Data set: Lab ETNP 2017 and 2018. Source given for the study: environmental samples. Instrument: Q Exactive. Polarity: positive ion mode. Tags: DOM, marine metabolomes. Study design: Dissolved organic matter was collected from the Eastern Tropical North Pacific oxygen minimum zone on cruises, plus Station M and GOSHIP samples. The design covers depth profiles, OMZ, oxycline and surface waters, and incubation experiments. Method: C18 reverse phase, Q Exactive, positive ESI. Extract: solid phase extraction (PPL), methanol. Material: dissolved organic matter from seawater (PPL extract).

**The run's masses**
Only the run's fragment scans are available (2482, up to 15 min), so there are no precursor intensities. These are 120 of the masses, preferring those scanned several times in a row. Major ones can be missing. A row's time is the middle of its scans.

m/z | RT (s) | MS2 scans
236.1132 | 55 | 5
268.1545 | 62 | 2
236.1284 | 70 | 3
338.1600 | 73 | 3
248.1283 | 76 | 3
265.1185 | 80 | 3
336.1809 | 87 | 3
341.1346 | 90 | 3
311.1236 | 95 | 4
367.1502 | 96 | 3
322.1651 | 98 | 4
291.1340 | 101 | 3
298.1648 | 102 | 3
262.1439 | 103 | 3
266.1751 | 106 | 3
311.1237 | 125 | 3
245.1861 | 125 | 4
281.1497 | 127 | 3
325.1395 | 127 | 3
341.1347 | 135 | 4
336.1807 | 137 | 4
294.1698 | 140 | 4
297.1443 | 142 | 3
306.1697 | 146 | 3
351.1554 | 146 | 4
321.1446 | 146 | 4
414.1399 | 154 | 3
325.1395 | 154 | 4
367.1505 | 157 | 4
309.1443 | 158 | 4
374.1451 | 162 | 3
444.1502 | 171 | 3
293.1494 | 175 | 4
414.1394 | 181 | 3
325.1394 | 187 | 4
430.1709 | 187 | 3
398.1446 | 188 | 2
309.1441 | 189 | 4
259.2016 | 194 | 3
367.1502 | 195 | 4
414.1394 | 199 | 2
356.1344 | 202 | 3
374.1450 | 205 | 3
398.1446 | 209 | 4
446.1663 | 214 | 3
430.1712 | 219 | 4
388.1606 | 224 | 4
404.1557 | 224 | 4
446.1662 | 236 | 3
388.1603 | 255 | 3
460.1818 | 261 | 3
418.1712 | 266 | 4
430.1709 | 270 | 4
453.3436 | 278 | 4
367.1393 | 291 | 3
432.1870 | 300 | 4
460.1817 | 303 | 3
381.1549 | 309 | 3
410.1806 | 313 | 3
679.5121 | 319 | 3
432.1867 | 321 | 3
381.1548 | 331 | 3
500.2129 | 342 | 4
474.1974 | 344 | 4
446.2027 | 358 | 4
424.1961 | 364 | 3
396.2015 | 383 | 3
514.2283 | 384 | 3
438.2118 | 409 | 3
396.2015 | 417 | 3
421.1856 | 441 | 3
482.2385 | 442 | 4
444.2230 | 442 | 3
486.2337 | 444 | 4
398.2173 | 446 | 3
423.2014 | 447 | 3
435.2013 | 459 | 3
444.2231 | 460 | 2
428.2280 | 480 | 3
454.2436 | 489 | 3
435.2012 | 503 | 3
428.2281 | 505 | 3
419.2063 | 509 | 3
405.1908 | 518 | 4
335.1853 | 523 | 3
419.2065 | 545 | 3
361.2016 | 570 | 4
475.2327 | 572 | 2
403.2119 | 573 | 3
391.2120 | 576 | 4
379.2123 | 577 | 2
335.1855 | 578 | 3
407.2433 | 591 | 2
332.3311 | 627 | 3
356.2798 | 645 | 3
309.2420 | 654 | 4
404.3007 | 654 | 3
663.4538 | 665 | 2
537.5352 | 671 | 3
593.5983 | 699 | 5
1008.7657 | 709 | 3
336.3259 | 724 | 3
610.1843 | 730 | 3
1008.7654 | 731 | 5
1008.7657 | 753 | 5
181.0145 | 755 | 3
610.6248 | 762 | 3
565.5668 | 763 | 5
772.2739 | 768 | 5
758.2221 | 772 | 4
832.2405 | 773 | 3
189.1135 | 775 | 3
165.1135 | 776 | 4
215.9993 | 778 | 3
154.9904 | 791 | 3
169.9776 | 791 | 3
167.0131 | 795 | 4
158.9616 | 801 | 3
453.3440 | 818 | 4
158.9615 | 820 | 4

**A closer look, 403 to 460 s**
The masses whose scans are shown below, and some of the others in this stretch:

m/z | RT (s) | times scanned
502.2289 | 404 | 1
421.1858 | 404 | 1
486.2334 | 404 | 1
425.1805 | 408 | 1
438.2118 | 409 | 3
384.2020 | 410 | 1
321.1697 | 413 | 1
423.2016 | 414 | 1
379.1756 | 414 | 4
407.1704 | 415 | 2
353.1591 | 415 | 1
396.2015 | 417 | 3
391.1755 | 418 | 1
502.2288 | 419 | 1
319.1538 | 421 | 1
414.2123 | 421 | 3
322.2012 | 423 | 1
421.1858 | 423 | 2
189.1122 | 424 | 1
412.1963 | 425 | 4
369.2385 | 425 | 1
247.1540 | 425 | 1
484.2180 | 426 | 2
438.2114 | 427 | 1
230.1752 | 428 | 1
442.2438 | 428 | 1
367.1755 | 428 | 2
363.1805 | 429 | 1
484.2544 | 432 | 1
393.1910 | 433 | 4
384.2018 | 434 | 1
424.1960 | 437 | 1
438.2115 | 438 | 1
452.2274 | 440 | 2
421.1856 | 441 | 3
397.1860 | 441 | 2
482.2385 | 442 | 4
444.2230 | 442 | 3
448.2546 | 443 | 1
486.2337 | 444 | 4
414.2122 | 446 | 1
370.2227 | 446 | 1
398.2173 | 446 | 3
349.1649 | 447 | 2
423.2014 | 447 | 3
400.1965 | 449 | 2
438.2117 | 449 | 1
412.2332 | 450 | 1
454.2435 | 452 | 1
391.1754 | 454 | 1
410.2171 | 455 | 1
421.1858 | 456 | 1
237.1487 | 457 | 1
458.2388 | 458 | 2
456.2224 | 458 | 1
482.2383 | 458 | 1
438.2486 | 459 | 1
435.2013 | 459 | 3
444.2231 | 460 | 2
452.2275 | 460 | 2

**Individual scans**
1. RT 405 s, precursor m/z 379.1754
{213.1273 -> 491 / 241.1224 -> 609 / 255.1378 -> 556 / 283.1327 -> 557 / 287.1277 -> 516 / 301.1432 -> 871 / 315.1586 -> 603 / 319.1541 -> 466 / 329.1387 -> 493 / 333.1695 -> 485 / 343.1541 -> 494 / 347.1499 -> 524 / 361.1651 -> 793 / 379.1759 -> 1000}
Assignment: The ion is C20H27O7+. Estimated probability 1.00.

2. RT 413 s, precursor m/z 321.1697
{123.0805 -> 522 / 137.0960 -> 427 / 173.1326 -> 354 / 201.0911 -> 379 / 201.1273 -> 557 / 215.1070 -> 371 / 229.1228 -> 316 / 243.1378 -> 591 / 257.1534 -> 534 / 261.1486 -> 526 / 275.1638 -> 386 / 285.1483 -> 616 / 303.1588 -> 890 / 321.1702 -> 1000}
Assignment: The ion is C18H25O5+. Estimated probability 1.00.

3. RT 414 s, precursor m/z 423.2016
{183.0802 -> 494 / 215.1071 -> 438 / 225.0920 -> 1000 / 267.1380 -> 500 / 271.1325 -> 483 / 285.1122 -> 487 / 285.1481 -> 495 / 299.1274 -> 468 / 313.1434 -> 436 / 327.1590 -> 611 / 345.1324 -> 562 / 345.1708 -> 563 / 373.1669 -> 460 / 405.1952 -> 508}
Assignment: Ion C22H31O8+, likely [M+H]+ of C22H30O8; structure open. Estimated probability 0.93.

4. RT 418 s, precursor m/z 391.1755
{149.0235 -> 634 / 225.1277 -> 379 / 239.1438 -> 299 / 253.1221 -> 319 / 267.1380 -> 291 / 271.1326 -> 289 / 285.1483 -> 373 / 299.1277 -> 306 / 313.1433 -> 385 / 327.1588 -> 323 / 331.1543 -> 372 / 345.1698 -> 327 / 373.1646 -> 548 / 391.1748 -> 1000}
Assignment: The ion is C21H27O7+. Estimated probability 1.00.

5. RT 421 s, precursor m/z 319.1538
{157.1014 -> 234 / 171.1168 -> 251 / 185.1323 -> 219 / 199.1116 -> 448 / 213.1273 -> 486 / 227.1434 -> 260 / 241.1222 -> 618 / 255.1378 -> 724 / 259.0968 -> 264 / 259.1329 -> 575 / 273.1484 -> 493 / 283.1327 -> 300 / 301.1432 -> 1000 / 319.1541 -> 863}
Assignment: The ion is C18H23O5+. Estimated probability 1.00.

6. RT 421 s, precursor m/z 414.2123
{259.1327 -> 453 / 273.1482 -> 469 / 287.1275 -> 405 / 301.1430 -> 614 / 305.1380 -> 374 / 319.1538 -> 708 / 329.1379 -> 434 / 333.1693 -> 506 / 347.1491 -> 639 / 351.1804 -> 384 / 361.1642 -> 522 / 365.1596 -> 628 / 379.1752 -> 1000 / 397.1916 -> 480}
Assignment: Ion C20H32NO8+, likely [M+NH4]+ of C20H28O8; structure open. Estimated probability 0.99.

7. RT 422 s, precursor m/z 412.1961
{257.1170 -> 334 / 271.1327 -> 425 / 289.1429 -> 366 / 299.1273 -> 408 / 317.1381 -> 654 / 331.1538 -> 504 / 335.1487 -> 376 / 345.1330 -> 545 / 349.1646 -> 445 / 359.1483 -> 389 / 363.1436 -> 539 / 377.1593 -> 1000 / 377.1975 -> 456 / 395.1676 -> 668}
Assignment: The ion is C20H30NO8+. Estimated probability 1.00.

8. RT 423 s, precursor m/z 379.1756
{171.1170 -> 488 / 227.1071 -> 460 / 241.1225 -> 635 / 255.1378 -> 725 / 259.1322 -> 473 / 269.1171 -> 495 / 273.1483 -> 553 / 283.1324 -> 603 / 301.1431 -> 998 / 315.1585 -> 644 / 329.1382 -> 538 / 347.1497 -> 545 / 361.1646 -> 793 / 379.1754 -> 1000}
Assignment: The ion is C20H27O7+. Estimated probability 1.00.

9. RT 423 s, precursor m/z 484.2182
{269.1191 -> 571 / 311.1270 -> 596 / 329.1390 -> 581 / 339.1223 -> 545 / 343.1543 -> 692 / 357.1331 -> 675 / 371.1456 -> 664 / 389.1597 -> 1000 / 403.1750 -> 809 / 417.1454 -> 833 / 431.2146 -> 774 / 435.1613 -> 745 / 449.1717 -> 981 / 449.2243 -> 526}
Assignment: The ion is C23H34NO10+. Estimated probability 1.00.

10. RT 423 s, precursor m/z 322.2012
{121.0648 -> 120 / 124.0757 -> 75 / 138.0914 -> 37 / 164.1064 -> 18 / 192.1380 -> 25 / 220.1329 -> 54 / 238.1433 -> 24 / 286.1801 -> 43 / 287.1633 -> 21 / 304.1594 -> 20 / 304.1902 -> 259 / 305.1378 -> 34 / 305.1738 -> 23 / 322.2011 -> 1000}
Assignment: The ion is C18H28NO4+. Estimated probability 1.00.

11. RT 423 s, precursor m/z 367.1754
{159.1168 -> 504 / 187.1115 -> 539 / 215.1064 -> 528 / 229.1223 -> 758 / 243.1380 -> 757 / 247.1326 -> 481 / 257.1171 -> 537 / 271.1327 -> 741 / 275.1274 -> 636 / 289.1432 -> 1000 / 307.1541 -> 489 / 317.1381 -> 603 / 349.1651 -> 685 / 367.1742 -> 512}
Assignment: The ion is C19H27O7+. Estimated probability 1.00.

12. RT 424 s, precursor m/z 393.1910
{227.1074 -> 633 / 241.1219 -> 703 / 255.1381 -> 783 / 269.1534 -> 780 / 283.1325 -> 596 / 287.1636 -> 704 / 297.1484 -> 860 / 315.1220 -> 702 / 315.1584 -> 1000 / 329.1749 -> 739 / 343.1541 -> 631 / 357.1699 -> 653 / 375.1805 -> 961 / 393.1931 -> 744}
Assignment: The ion is C21H29O7+. Estimated probability 1.00.

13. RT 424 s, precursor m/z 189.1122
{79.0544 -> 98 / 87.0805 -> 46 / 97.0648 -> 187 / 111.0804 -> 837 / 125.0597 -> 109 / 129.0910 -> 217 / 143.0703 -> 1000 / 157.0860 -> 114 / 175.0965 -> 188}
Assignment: Ion C9H17O4+, likely [M+H]+ of C9H16O4; structure open. Estimated probability 0.97.

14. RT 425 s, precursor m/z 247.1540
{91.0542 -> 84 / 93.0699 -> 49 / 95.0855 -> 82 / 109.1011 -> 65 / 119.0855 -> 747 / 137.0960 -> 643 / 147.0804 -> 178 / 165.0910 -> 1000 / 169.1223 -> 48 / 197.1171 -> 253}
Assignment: Ion C12H23O5+, likely [M+H]+ of C12H22O5; structure open. Estimated probability 1.00.

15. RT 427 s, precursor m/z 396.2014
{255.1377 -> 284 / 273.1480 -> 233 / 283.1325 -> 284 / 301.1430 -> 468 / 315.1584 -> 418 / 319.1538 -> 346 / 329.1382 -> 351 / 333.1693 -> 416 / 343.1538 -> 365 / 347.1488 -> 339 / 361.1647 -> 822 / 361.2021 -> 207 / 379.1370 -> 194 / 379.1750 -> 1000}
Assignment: Ion C20H30NO7+, likely [M+NH4]+ of C20H26O7; structure open. Estimated probability 0.98.

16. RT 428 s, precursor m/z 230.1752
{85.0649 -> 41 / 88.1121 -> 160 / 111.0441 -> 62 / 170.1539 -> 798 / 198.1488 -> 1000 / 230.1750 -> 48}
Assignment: Ion C12H24NO3+, likely [M+H]+ of C12H23NO3; structure open. Estimated probability 1.00.

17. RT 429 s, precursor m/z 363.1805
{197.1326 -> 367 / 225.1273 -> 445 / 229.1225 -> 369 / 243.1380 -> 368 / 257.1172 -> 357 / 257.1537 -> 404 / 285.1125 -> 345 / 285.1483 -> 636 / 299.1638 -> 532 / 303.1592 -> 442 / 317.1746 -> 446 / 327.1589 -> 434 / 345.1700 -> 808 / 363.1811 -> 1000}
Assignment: The ion is C20H27O6+. Estimated probability 1.00.

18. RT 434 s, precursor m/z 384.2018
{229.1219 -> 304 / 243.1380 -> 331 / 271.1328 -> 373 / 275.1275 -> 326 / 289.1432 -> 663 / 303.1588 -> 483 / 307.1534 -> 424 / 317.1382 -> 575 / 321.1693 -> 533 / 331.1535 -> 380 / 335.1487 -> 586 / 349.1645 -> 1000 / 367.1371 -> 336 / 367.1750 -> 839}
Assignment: Ion C19H30NO7+, likely [M+NH4]+ of C19H26O7; structure open. Estimated probability 0.98.

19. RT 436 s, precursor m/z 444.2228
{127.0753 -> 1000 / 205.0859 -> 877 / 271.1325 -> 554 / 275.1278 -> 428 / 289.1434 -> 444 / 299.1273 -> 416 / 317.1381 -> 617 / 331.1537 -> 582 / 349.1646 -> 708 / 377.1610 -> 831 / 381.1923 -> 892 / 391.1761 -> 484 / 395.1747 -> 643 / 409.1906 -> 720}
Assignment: Ion C21H34NO9+, likely [M+NH4]+ of C21H30O9; structure open. Estimated probability 0.96.

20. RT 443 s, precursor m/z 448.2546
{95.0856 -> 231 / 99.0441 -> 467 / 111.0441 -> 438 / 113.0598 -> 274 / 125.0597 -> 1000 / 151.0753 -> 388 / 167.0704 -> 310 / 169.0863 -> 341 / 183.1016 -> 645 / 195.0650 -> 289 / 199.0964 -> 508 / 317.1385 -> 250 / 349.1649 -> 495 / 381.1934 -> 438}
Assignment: Ion C21H38NO9+, likely [M+NH4]+ of C21H34O9; structure open. Estimated probability 0.97.

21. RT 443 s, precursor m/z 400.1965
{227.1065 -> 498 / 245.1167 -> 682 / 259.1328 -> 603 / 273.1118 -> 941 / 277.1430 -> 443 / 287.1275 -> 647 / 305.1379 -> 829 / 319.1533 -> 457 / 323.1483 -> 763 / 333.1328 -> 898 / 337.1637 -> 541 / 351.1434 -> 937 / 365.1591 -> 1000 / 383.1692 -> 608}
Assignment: Ion C19H30NO8+, likely [M+NH4]+ of C19H26O8; structure open. Estimated probability 0.98.

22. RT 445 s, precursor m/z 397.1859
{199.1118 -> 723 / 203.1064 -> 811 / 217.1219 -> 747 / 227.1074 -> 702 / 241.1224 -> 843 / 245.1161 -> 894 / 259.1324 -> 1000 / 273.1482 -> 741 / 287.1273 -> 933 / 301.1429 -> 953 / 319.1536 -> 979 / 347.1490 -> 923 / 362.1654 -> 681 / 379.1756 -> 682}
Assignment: The ion is C20H29O8+. Estimated probability 0.99.

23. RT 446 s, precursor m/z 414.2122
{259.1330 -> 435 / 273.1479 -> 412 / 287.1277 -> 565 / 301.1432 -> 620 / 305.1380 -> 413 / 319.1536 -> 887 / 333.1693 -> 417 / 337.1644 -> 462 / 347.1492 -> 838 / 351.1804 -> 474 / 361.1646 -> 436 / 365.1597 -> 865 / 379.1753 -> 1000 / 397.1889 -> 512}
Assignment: Ion C20H32NO8+, likely [M+NH4]+ of C20H28O8; structure open. Estimated probability 0.98.

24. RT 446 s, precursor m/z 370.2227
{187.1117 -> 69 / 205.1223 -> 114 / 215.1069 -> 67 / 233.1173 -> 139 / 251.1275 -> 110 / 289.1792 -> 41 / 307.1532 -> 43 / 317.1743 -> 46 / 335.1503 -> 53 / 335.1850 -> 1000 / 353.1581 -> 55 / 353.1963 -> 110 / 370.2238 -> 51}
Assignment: Ion C19H32NO6+, likely [M+NH4]+ of C19H28O6; structure open. Estimated probability 0.98.

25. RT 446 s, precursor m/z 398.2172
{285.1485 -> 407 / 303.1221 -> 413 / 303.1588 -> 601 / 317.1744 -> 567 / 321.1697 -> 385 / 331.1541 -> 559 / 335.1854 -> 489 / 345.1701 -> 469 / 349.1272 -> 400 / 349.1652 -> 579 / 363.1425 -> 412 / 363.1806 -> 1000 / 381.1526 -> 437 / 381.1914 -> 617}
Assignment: Ion C20H32NO7+, likely [M+NH4]+ of C20H28O7; structure open. Estimated probability 0.98.

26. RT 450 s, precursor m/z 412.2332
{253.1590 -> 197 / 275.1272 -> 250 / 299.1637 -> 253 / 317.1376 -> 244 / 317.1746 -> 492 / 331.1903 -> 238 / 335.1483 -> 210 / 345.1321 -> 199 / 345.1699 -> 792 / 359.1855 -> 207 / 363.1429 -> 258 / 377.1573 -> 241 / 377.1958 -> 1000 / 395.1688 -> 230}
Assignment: Ion C21H34NO7+, likely [M+NH4]+ of C21H30O7; structure open. Estimated probability 0.97.

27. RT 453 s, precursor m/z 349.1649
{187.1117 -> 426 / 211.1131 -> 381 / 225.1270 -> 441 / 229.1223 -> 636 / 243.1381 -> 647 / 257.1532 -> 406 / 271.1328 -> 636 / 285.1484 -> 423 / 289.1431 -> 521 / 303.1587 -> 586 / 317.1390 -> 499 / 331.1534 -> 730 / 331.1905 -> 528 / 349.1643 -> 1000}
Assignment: The ion is C19H25O6+. Estimated probability 1.00.

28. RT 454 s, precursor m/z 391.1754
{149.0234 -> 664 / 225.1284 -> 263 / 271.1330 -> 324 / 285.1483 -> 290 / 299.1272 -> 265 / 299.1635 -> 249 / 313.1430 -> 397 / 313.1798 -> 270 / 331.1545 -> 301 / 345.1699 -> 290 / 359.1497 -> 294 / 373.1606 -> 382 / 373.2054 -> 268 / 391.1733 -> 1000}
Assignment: The ion is C21H27O7+. Estimated probability 0.99.

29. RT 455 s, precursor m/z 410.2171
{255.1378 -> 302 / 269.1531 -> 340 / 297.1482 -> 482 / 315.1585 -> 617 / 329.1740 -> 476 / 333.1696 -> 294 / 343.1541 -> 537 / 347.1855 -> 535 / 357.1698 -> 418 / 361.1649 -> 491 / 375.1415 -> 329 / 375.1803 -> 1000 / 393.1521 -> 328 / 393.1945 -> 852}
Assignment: Ion C21H32NO7+, likely [M+NH4]+ of C21H28O7; structure open. Estimated probability 0.98.

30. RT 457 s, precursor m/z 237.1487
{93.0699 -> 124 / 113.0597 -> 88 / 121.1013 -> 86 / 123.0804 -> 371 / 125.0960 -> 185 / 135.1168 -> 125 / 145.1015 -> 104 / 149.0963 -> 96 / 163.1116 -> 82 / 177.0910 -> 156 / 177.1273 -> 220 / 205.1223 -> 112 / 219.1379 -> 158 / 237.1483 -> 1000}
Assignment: Ion C14H21O3+, likely [M+H]+ of C14H20O3; structure open. Estimated probability 0.98.

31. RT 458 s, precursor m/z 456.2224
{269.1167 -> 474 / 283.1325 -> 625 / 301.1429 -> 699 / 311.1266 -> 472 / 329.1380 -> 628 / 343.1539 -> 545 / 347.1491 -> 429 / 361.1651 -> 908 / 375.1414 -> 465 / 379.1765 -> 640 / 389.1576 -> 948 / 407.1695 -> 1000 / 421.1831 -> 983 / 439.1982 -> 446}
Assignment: The ion is C22H34NO9+. Estimated probability 1.00.

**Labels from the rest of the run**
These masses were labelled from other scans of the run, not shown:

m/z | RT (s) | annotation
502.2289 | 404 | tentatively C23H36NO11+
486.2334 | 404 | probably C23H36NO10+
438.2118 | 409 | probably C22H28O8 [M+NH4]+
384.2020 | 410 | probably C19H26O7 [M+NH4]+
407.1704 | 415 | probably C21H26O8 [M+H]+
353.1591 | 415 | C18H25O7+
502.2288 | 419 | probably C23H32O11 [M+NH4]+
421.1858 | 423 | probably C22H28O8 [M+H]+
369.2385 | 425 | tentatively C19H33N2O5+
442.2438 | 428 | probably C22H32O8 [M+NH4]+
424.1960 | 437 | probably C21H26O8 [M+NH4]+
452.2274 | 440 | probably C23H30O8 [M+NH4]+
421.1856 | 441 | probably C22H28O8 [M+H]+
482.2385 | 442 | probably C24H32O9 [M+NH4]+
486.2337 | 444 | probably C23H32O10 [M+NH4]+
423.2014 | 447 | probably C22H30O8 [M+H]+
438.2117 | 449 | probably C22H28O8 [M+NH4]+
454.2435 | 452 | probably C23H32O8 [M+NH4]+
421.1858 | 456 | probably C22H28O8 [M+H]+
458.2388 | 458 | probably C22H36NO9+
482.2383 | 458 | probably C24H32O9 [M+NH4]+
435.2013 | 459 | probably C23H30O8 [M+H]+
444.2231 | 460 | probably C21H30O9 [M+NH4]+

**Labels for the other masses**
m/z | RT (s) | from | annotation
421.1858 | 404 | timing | probably [M+H]+ of the molecule that gives 438.2118 (C22H28O8)
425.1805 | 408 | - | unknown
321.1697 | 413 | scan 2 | C18H25O5+
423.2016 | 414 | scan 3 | probably C22H30O8 [M+H]+
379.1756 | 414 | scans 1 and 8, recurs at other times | C20H27O7+ (perhaps background, or a peak's tail)
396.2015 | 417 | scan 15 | probably C20H26O7 [M+NH4]+
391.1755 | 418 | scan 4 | C21H27O7+
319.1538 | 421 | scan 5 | C18H23O5+
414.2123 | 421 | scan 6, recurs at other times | probably C20H28O8 [M+NH4]+ (perhaps background, or a peak's tail)
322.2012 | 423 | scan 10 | C18H28NO4+
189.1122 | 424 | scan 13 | probably C9H16O4 [M+H]+
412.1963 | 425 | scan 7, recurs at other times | C20H30NO8+ (perhaps background, or a peak's tail)
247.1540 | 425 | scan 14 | probably C12H22O5 [M+H]+
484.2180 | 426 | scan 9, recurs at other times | C23H34NO10+ (perhaps background, or a peak's tail)
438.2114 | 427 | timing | probably [M+NH4]+ of the molecule that gives 421.1858 (C22H28O8)
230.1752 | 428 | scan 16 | probably C12H23NO3 [M+H]+
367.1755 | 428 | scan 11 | C19H27O7+
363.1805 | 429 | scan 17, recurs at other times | C20H27O6+ (perhaps background, or a peak's tail)
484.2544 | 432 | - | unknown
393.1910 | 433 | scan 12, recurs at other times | C21H29O7+ (perhaps background, or a peak's tail)
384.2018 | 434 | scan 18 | probably C19H26O7 [M+NH4]+
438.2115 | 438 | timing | probably [M+NH4]+ of the molecule that gives 421.1856 (C22H28O8)
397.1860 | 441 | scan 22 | C20H29O8+
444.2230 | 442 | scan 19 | probably C21H30O9 [M+NH4]+
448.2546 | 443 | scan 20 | probably C21H34O9 [M+NH4]+
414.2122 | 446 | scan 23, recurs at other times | probably C20H28O8 [M+NH4]+ (perhaps background, or a peak's tail)
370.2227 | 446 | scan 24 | probably C19H28O6 [M+NH4]+
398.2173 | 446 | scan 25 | probably C20H28O7 [M+NH4]+
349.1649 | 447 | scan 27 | C19H25O6+
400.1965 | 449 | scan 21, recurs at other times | probably C19H26O8 [M+NH4]+ (perhaps background, or a peak's tail)
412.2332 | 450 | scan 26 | probably C21H30O7 [M+NH4]+
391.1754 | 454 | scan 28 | C21H27O7+
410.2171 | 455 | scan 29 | probably C21H28O7 [M+NH4]+
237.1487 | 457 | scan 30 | probably C14H20O3 [M+H]+
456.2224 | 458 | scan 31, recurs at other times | C22H34NO9+ (perhaps background, or a peak's tail)
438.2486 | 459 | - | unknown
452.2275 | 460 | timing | probably [M+NH4]+ of the molecule that gives 435.2013 (C23H30O8)

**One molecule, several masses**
- At 409 s, 2 masses probably come from one molecule, C22H28O8: 438.2118 [M+NH4]+ and 421.1858 [M+H]+.
- At 423 s, 2 masses probably come from one molecule, C22H28O8: 421.1858 [M+H]+ and 438.2114 [M+NH4]+.
- At 441 s, 2 masses probably come from one molecule, C22H28O8: 421.1856 [M+H]+ and 438.2115 [M+NH4]+.
- At 459 s, 2 masses probably come from one molecule, C23H30O8: 435.2013 [M+H]+ and 452.2275 [M+NH4]+.